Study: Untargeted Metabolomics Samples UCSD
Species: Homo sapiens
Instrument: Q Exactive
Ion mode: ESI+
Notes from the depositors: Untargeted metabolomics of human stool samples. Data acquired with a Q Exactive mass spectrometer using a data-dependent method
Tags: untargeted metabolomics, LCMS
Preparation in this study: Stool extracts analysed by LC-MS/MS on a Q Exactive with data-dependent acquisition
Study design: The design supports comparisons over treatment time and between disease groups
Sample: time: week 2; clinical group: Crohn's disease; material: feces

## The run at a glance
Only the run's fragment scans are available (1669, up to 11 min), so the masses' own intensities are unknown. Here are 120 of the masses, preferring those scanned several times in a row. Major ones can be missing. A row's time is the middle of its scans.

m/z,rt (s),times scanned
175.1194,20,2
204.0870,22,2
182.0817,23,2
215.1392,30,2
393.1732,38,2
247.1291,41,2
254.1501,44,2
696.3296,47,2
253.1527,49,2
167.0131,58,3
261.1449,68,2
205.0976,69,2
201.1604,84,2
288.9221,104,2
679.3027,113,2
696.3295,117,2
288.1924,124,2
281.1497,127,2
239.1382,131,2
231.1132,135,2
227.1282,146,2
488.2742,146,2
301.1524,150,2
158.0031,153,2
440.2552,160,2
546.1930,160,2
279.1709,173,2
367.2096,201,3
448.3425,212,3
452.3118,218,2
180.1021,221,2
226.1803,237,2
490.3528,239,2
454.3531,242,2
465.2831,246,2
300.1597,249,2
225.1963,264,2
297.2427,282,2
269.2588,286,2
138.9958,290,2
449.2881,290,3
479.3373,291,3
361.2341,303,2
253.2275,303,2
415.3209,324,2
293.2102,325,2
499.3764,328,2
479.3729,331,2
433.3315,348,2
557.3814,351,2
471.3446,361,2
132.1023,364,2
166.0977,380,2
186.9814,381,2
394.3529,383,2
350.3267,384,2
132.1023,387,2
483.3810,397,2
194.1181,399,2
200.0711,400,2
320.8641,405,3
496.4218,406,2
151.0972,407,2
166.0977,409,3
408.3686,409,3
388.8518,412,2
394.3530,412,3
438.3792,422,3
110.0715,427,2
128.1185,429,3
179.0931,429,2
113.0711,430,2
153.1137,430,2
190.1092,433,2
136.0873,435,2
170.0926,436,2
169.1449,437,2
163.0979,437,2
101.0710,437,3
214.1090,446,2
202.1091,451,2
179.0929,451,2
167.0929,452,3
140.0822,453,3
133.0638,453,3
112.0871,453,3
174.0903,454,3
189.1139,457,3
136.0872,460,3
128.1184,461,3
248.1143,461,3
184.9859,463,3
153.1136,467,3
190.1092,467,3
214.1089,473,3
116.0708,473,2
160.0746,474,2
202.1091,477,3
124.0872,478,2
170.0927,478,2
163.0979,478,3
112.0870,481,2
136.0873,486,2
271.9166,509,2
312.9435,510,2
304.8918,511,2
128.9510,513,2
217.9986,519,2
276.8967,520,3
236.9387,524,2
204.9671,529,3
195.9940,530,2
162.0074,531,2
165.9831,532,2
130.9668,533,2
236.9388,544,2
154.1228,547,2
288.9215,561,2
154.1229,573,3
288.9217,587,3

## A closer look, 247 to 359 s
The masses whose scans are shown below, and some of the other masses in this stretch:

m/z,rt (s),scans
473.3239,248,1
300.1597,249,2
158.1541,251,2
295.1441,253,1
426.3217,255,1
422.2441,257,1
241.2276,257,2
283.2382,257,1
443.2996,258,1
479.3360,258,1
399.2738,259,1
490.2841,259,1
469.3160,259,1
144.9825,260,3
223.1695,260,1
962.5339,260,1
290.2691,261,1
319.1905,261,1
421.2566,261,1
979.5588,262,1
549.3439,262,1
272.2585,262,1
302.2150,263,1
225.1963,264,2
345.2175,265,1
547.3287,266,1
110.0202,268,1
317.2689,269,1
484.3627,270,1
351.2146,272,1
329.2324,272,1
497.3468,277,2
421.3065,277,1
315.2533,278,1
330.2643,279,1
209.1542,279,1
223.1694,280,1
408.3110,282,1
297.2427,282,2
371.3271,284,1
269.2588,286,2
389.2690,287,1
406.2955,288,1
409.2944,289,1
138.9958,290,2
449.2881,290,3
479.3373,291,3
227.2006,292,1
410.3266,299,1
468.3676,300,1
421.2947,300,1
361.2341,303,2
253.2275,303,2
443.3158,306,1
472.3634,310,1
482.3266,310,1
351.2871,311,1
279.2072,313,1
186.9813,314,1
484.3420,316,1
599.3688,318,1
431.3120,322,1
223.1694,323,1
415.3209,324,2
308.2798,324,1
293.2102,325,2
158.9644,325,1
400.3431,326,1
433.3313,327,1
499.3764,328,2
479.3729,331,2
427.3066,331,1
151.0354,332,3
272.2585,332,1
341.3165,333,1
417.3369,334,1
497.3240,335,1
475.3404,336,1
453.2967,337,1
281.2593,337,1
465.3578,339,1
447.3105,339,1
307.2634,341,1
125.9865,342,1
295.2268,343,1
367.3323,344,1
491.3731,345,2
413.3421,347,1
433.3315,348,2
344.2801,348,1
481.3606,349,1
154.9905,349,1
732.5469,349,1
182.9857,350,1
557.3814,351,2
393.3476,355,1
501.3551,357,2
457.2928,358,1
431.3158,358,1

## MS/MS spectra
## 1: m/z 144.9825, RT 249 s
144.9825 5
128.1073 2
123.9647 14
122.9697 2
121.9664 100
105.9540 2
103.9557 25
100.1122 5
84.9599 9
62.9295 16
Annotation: Likely inorganic or metal-containing ion.

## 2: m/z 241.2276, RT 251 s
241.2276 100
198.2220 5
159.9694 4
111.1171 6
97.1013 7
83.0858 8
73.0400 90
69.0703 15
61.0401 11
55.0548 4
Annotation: Likely formula C14H28N2O ([M+H]+, ion C14H29N2O+).
Structure candidates for C14H28N2O [M+H]+, most likely first:
4-undecylimidazolidin-2-one, CCCCCCCCCCCC1CNC(=O)N1 (0.08)
5,5-dipentyl-1,3-diazinan-2-one, CCCCCC1(CCCCC)CNC(=O)NC1 (0.07)
4,5,6-tri(propan-2-yl)-1,3-diazepan-2-one, CC(C)C1CNC(=O)NC(C(C)C)C1C(C)C (0.04)
CCCCCC1(CCCCC)CCNC(=O)N1 (in silico) (0.03)
none of these (0.78)
Peak formulas, by exact mass:
241.2276 = precursor
198.2220 = C13H28N+ loss of HNCO
111.1171 = C8H15+ loss of C6H14N2O
97.1013 = C7H13+ loss of C7H16N2O
83.0858 = C6H11+ loss of C8H18N2O
73.0400 = C2H5N2O+ loss of C12H24
69.0703 = C5H9+ loss of C9H20N2O
55.0548 = C4H7+ loss of C10H22N2O

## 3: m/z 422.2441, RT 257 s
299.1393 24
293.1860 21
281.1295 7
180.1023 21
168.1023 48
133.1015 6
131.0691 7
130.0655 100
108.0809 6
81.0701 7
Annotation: Likely formula C25H31N3O3 ([M+H]+, ion C25H32N3O3+).
Peak formulas, by exact mass:
299.1393 = C17H19N2O3+ loss of C8H13N
293.1860 = C16H25N2O3+ loss of C9H7N
281.1295 = C17H17N2O2+ loss of C8H15NO
180.1023 = C10H14NO2+
168.1023 = C9H14NO2+
133.1015 = C10H13+
130.0655 = C9H8N+
108.0809 = C7H10N+
81.0701 = C6H9+

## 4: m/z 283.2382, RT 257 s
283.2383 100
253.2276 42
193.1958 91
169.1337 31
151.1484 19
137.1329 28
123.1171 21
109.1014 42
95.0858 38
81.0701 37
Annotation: Likely formula C16H30N2O2 ([M+H]+, ion C16H31N2O2+).
Peak formulas, by exact mass:
283.2383 = precursor
253.2276 = C15H29N2O+ loss of CH2O
193.1958 = C14H25+ loss of C2H6N2O2
169.1337 = C9H17N2O+ loss of C7H14O
151.1484 = C11H19+ loss of C5H12N2O2
137.1329 = C10H17+ loss of C6H14N2O2
123.1171 = C9H15+ loss of C7H16N2O2
109.1014 = C8H13+ loss of C8H18N2O2
95.0858 = C7H11+ loss of C9H20N2O2
81.0701 = C6H9+

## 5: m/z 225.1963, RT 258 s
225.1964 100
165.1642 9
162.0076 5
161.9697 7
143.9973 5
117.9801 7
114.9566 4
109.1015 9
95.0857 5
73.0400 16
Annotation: Ion formula probably C13H25N2O+. The call may need more than this one scan.
Peak formulas, by exact mass:
225.1964 = precursor
165.1642 = C12H21+ loss of CH4N2O
109.1015 = C8H13+ loss of C5H12N2O
95.0857 = C7H11+ loss of C6H14N2O
73.0400 = C2H5N2O+ loss of C11H20

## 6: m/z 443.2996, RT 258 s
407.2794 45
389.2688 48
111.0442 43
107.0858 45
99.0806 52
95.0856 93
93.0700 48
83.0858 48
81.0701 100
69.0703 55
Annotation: Ion formula probably C24H43O7+. This ion alone may not settle the call.
Peak formulas, by exact mass:
407.2794 = C24H39O5+ loss of 2 H2O
389.2688 = C24H37O4+ loss of 3 H2O
111.0442 = C6H7O2+
107.0858 = C8H11+
99.0806 = C6H11O+
95.0856 = C7H11+
93.0700 = C7H9+
83.0858 = C6H11+
81.0701 = C6H9+
69.0703 = C5H9+

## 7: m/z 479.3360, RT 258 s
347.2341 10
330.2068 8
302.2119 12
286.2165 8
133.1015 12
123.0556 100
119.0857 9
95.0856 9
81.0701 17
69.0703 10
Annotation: Ion formula probably C28H47O6+. A better scan would help confirm this. Much of the strong signal is not assigned to this ion.

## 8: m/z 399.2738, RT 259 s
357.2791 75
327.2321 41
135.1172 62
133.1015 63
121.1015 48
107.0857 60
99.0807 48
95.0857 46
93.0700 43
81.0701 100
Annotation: Likely formula C22H38O6 ([M+H]+, ion C22H39O6+).
Peak formulas, by exact mass:
327.2321 = C22H31O2+
135.1172 = C10H15+
133.1015 = C10H13+
121.1015 = C9H13+
107.0857 = C8H11+
99.0807 = C6H11O+
95.0857 = C7H11+
93.0700 = C7H9+
81.0701 = C6H9+

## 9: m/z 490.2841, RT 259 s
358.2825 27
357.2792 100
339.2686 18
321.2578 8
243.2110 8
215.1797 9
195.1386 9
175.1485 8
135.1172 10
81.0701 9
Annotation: The ion is C24H44NO7S+.

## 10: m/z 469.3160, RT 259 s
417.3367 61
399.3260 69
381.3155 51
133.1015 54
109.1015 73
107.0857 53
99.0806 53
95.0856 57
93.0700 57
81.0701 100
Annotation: Ion formula probably C26H45O7+. This ion alone may not settle the call.
Peak formulas, by exact mass:
133.1015 = C10H13+
109.1015 = C8H13+
107.0857 = C8H11+
99.0806 = C6H11O+
95.0856 = C7H11+
93.0700 = C7H9+
81.0701 = C6H9+

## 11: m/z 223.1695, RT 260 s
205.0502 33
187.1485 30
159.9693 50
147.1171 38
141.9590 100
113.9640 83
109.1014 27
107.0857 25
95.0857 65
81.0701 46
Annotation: Ion formula probably C14H23O2+.

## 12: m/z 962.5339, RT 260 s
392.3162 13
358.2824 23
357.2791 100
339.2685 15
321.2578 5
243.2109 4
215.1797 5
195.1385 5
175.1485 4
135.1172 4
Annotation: [2M+NH4]+ of C24H40O7S; probably CC(CCC(=O)O)C1CCC2C3CCC4CC(OS(=O)(=O)O)CCC4(C)C3CC(O)C12C or a near isomer. This ion alone may not settle the call.
Peak formulas, by exact mass:
392.3162 = C24H42NO3+
357.2791 = C24H37O2+
339.2685 = C24H35O+
321.2578 = C24H33+
243.2109 = C18H27+
215.1797 = C16H23+
195.1385 = C12H19O2+
135.1172 = C10H15+

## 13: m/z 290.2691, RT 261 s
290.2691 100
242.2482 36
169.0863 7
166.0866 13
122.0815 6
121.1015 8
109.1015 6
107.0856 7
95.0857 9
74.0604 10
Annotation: Ion formula probably C16H36NO3+.
Structure candidates for C16H32O3 [M+NH4]+, most likely first:
16-hydroxypalmitic acid, O=C(O)CCCCCCCCCCCCCCCO (0.26)
none of these (0.74)
Peak formulas, by exact mass:
290.2691 = precursor
242.2482 = C15H32NO+ loss of CH4O2
122.0815 = C4H12NO3+ loss of C12H24
121.1015 = C9H13+
109.1015 = C8H13+
107.0856 = C8H11+
95.0857 = C7H11+
74.0604 = C3H8NO+

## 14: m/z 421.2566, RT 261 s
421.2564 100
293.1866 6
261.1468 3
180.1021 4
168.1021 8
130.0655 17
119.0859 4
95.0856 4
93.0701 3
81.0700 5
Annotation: Appears at about the same time as scan 8, and together they fit one molecule, C22H38O6, as [M+H]+ there and [M+Na]+ here. That would make the ion C22H38NaO6+.

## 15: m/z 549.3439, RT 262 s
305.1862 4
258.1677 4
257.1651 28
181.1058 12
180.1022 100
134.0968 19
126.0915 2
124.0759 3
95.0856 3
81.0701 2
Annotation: By mass alone: 134.0968 C9H12N+. Ranked ion formulas (unconfirmed): C32H45N4O4+ 0.23.

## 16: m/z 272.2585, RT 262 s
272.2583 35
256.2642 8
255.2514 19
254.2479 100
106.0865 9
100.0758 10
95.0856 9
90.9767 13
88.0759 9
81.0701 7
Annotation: The ion is C16H34NO2+. A better scan would help confirm this.
Peak formulas, by exact mass:
272.2583 = precursor
254.2479 = C16H32NO+ loss of H2O
106.0865 = C4H12NO2+ loss of C12H22
100.0758 = C5H10NO+ loss of C11H24O
95.0856 = C7H11+
88.0759 = C4H10NO+ loss of C12H24O
81.0701 = C6H9+

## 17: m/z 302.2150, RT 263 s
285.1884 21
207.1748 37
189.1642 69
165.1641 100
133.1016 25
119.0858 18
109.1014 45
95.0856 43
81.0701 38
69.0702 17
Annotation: Ion formula probably C16H32NO2S+.
Peak formulas, by exact mass:
285.1884 = C16H29O2S+ loss of NH3
207.1748 = C14H23O+
189.1642 = C14H21+
165.1641 = C12H21+ loss of C4H11NO2S
133.1016 = C10H13+
119.0858 = C9H11+
109.1014 = C8H13+ loss of C8H19NO2S
95.0856 = C7H11+
81.0701 = C6H9+
69.0702 = C5H9+

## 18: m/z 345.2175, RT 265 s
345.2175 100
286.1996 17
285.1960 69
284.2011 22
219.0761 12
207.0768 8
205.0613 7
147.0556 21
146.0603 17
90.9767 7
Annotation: Likely formula C20H28N2O3 ([M+H]+, ion C20H29N2O3+).
Peak formulas, by exact mass:
345.2175 = precursor
285.1960 = C18H25N2O+ loss of C2H4O2
284.2011 = C19H26NO+ loss of CH3NO2
219.0761 = C11H11N2O3+ loss of C9H18
207.0768 = C10H11N2O3+ loss of C10H18
205.0613 = C10H9N2O3+ loss of C10H20
147.0556 = C8H7N2O+ loss of C12H22O2
146.0603 = C9H8NO+ loss of C11H21NO2

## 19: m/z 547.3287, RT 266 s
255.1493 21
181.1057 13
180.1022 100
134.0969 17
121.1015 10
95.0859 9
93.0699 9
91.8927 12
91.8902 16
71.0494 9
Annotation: By mass alone: 134.0969 C9H12N+, 121.1015 C9H13+, 95.0859 C7H11+, 93.0699 C7H9+, 71.0494 C4H7O+.

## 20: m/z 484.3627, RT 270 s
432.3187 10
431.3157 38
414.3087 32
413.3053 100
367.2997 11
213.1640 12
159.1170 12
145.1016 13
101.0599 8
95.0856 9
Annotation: Likely formula C27H46O6 ([M+NH4]+, ion C27H50NO6+). Class: Steroids and steroid derivatives.
Structure candidates for C27H46O6 [M+NH4]+, most likely first:
CC(CCC(O)C(C)C(=O)O)C1CCC2C3C(O)CC4CC(O)CCC4(C)C3CC(O)C12C (0.13)
CC(CCCC(C)(O)C(=O)O)C1CCC2C3C(O)CC4CC(O)CCC4(C)C3CC(O)C12C (0.11)
CC(CCC(O)C(C)C(=O)O)C1C(O)CC2C3C(O)CC4CC(O)CCC4(C)C3CCC21C (0.03)
none of these (0.73)
Peak formulas, by exact mass:
431.3157 = C27H43O4+ loss of 2 H2O + NH3
413.3053 = C27H41O3+
367.2997 = C26H39O+
213.1640 = C16H21+
159.1170 = C12H15+
145.1016 = C11H13+
101.0599 = C5H9O2+
95.0856 = C7H11+

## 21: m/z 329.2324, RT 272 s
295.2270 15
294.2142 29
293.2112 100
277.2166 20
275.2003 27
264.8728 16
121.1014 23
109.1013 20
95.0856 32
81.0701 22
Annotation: The ion is C18H33O5+. Class: Fatty Acyls.
Peak formulas, by exact mass:
293.2112 = C18H29O3+ loss of 2 H2O
275.2003 = C18H27O2+ loss of 3 H2O
121.1014 = C9H13+
109.1013 = C8H13+
95.0856 = C7H11+
81.0701 = C6H9+

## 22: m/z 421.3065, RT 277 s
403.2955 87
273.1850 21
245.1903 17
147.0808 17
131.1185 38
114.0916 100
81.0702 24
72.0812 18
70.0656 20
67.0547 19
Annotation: Likely formula C24H40N2O4 ([M+H]+, ion C24H41N2O4+).
Peak formulas, by exact mass:
403.2955 = C24H39N2O3+ loss of H2O
273.1850 = C18H25O2+ loss of C6H16N2O2
245.1903 = C17H25O+ loss of C7H16N2O3
147.0808 = C10H11O+
131.1185 = C6H15N2O+
114.0916 = C6H12NO+
81.0702 = C6H9+
72.0812 = C4H10N+
70.0656 = C4H8N+
67.0547 = C5H7+

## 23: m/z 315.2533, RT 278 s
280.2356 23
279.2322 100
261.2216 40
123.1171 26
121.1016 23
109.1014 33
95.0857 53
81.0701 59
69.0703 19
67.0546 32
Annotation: Likely formula C18H34O4 ([M+H]+, ion C18H35O4+).
Structure candidates for C18H34O4 [M+H]+, most likely first:
18-hydroxy-(9,10)-epoxy-octadecanoate, O=C(O)CCCCCCCC1OC1CCCCCCCCO (0.10)
none of these (0.90)
Peak formulas, by exact mass:
279.2322 = C18H31O2+ loss of 2 H2O
261.2216 = C18H29O+ loss of 3 H2O
123.1171 = C9H15+ loss of C9H20O4
121.1016 = C9H13+
109.1014 = C8H13+
95.0857 = C7H11+
81.0701 = C6H9+
69.0703 = C5H9+
67.0546 = C5H7+

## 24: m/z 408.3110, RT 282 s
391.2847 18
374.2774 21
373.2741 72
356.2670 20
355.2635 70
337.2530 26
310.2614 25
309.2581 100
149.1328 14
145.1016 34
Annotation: Level 3: C24H38O4 | [M+NH4]+ | 12-Ketolithocholic acid or isomer | CC(CCC(=O)O)C1CCC2C3CCC4CC(O)CCC4(C)C3CC(=O)C12C.
Peak formulas, by exact mass:
391.2847 = C24H39O4+ loss of NH3
373.2741 = C24H37O3+ loss of H2O + NH3
355.2635 = C24H35O2+ loss of 2 H2O + NH3
337.2530 = C24H33O+
309.2581 = C23H33+
149.1328 = C11H17+
145.1016 = C11H13+

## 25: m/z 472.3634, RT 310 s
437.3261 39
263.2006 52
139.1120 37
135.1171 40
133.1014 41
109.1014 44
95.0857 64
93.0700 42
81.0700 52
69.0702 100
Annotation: Mass differences fit H2O + NH3 to 437.3261. Ranked ion formulas (unconfirmed): C26H50NO6+ 0.64. If C26H50NO6+: assigned product ions: 437.3261 C26H45O5+, 139.1120 C9H15O+, 135.1171 C10H15+, 133.1014 C10H13+, 109.1014 C8H13+, 95.0857 C7H11+, 93.0700 C7H9+, 81.0700 C6H9+, 69.0702 C5H9+.

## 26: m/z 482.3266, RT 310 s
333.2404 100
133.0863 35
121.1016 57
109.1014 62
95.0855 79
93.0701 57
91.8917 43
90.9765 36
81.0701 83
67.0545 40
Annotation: By mass alone: 133.0863 C6H13O3+, 121.1016 C9H13+, 109.1014 C8H13+, 95.0855 C7H11+, 93.0701 C7H9+, 81.0701 C6H9+, 67.0545 C5H7+.

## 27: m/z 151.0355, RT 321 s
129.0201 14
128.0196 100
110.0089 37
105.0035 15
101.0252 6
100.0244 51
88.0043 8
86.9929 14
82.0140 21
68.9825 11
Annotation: Likely magnesium adduct ion: MgC5H7N2O2+.

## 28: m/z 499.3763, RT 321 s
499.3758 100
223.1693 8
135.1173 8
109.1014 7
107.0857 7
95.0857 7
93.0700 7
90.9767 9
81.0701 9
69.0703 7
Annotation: Ion formula probably C30H52NaO4+. A better scan would help confirm this.
Peak formulas, by exact mass:
499.3758 = precursor
223.1693 = C14H23O2+
135.1173 = C10H15+
109.1014 = C8H13+
107.0857 = C8H11+
95.0857 = C7H11+
93.0700 = C7H9+
81.0701 = C6H9+
69.0703 = C5H9+

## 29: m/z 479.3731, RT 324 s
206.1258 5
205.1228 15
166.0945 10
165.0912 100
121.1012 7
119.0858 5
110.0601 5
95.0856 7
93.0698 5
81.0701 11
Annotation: Likely formula C29H50O5 ([M+H]+, ion C29H51O5+).
Structure candidates for C29H50O5 [M+H]+, most likely first:
Cc1c(C)c2c(c(C)c1O)CCC(C)(CCCC(CO)CCCC(CO)CCCC(C)CO)O2 (0.07)
Cc1c(C)c2c(c(C)c1O)CCC(C)(CCCC(C)CCCC(C)(O)CCC(O)C(C)(C)O)O2 (0.05)
CCC(O)C(O)CCC(C)(O)CCCC(C)CCCC1(C)CCc2c(C)c(O)c(C)c(C)c2O1 (0.04)
none of these (0.84)
Peak formulas, by exact mass:
205.1228 = C13H17O2+
165.0912 = C10H13O2+
121.1012 = C9H13+
119.0858 = C9H11+
95.0856 = C7H11+
93.0698 = C7H9+
81.0701 = C6H9+

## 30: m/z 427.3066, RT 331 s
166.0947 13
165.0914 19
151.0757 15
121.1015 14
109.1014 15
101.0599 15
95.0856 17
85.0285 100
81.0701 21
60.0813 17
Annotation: By mass alone: 165.0914 C10H13O2+, 151.0757 C9H11O2+, 121.1015 C9H13+, 109.1014 C8H13+, 101.0599 C5H9O2+, 95.0856 C7H11+, 85.0285 C4H5O2+, 81.0701 C6H9+, 60.0813 C3H10N+.

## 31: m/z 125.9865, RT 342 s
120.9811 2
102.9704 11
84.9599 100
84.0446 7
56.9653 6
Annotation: Likely calcium adduct ion: CaC3H4NO2+.

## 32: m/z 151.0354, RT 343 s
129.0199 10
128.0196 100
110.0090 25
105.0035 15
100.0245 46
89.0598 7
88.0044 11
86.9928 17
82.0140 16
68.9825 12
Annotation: Likely magnesium adduct ion: MgC5H7N2O2+.

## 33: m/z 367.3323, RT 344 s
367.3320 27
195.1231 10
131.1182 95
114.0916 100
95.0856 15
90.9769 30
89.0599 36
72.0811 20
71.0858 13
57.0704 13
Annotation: Likely formula C22H42N2O2 ([M+H]+, ion C22H43N2O2+).
Peak formulas, by exact mass:
367.3320 = precursor
131.1182 = C6H15N2O+
114.0916 = C6H12NO+
95.0856 = C7H11+
72.0811 = C4H10N+
71.0858 = C5H11+
57.0704 = C4H9+

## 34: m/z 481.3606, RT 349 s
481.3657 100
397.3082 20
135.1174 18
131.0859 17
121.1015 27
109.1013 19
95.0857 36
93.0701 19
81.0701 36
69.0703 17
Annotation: By mass alone: 135.1174 C10H15+, 131.0859 C10H11+, 121.1015 C9H13+, 109.1013 C8H13+, 95.0857 C7H11+, 93.0701 C7H9+, 81.0701 C6H9+, 69.0703 C5H9+.

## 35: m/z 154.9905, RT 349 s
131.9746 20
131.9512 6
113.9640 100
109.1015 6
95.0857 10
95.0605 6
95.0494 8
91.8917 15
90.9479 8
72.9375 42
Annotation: Likely inorganic or metal-containing ion.

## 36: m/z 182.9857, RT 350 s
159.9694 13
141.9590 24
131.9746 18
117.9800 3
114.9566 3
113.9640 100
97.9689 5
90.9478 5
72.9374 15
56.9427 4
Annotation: Likely inorganic or metal-containing ion.

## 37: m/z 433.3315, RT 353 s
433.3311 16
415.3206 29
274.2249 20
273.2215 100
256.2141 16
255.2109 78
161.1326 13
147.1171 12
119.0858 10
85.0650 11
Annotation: [M+H]+ of C27H44O4; a weak lead is Barbourgenin, CC1C2C(CC3C4CCC5CC(O)CCC5(C)C4CCC32C)OC12CCC(CO)CO2 or something close to it.
Peak formulas, by exact mass:
433.3311 = precursor
415.3206 = C27H43O3+ loss of H2O
273.2215 = C19H29O+ loss of C8H16O3
255.2109 = C19H27+ loss of C8H18O4
161.1326 = C12H17+
147.1171 = C11H15+
119.0858 = C9H11+
85.0650 = C5H9O+

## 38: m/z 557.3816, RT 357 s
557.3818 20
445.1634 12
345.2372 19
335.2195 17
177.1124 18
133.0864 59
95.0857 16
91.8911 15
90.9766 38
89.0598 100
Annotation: Likely formula C32H54O6 ([M+Na]+, ion C32H54NaO6+). This ion alone may not settle the call.
Peak formulas, by exact mass:
557.3818 = precursor
335.2195 = C18H32NaO4+
95.0857 = C7H11+

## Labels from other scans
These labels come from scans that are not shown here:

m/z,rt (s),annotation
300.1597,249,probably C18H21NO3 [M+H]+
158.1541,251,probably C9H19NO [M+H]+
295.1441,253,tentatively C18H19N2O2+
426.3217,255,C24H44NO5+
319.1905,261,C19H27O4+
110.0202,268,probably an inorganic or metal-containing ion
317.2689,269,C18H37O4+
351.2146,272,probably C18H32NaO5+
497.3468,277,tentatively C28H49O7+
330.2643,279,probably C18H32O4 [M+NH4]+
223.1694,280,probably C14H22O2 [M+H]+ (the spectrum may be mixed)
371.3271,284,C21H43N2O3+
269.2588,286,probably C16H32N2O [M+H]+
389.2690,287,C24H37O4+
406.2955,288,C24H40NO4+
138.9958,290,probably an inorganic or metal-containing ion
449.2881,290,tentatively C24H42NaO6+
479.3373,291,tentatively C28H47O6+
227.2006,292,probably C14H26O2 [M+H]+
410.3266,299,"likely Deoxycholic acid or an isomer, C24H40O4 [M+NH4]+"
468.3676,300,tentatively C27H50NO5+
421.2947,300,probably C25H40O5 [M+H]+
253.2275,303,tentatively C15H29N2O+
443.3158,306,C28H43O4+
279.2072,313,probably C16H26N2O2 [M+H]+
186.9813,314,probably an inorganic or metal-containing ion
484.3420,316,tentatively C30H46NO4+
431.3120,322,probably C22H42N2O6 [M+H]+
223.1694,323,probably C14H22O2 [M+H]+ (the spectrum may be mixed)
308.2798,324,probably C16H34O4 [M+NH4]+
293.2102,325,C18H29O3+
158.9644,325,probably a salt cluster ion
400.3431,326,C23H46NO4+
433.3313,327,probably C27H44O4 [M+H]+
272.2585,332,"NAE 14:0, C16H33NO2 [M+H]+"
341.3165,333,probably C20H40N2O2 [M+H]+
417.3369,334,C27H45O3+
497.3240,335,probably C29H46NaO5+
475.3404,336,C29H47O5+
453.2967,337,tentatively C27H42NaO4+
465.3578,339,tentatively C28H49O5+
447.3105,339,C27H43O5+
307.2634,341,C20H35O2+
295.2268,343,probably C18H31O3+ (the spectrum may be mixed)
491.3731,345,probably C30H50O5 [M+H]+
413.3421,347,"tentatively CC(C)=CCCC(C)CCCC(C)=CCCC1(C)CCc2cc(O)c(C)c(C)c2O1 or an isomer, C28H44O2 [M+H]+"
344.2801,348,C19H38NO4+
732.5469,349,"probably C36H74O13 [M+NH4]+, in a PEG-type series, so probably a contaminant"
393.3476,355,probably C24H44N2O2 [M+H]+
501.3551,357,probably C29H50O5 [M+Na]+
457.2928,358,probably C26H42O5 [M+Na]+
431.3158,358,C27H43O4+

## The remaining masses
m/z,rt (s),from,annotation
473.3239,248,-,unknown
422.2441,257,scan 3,probably C25H31N3O3 [M+H]+
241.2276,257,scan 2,probably C14H28N2O [M+H]+
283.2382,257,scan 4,probably C16H30N2O2 [M+H]+
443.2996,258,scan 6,tentatively C24H43O7+
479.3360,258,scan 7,tentatively C28H47O6+ (the spectrum may be mixed)
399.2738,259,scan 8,probably C22H38O6 [M+H]+
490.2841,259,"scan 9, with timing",probably [M+NH4]+ of the molecule that gives 962.5339 (C24H40O7S)
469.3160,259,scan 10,tentatively C26H45O7+
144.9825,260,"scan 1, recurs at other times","probably an inorganic or metal-containing ion (perhaps background, or a peak's tail)"
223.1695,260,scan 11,tentatively C14H23O2+
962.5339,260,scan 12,"likely CC(CCC(=O)O)C1CCC2C3CCC4CC(OS(=O)(=O)O)CCC4(C)C3CC(O)C12C or an isomer, C24H40O7S [2M+NH4]+"
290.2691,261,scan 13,tentatively C16H36NO3+
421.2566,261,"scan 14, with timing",probably [M+Na]+ of the molecule that gives 399.2738 (C22H38O6)
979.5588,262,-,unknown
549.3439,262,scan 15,unknown
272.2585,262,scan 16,probably C16H34NO2+
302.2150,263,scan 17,tentatively C16H32NO2S+
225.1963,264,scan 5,tentatively C13H25N2O+
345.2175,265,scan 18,probably C20H28N2O3 [M+H]+
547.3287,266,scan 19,unknown
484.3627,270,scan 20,probably C27H46O6 [M+NH4]+
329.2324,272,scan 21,C18H33O5+
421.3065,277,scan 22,probably C24H40N2O4 [M+H]+
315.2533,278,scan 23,probably C18H34O4 [M+H]+
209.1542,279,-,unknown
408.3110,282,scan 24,"tentatively 12-Ketolithocholic acid or an isomer, C24H38O4 [M+NH4]+"
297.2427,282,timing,probably [M+H-H2O]+ of the molecule that gives 315.2533 (C18H34O4)
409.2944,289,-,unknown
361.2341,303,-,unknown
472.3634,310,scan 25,unknown
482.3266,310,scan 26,unknown
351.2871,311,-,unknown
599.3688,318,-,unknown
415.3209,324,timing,probably [M+H-H2O]+ of the molecule that gives 433.3313 (C27H44O4)
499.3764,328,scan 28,tentatively C30H52NaO4+
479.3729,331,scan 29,probably C29H50O5 [M+H]+
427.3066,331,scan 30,unknown
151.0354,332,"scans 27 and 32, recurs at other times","probably a magnesium adduct ion (perhaps background, or a peak's tail)"
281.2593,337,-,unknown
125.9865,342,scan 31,probably a calcium adduct ion
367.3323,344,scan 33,probably C22H42N2O2 [M+H]+
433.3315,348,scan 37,"tentatively Barbourgenin or an isomer, C27H44O4 [M+H]+"
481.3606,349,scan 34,unknown
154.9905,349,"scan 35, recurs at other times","probably an inorganic or metal-containing ion (perhaps background, or a peak's tail)"
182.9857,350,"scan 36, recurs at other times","probably an inorganic or metal-containing ion (perhaps background, or a peak's tail)"
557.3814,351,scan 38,probably C32H54O6 [M+Na]+

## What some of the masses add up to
- At 259 s, 2 masses probably come from one molecule, C22H38O6: 399.2738 [M+H]+ and 421.2566 [M+Na]+.
- At 260 s, 2 masses probably come from one molecule, likely CC(CCC(=O)O)C1CCC2C3CCC4CC(OS(=O)(=O)O)CCC4(C)C3CC(O)C12C or an isomer (C24H40O7S): 962.5339 [2M+NH4]+ and 490.2841 [M+NH4]+.
- At 278 s, 2 masses probably come from one molecule, C18H34O4: 315.2533 [M+H]+ and 297.2427 [M+H-H2O]+.
- At 327 s, 2 masses probably come from one molecule, C27H44O4: 433.3313 [M+H]+ and 415.3209 [M+H-H2O]+.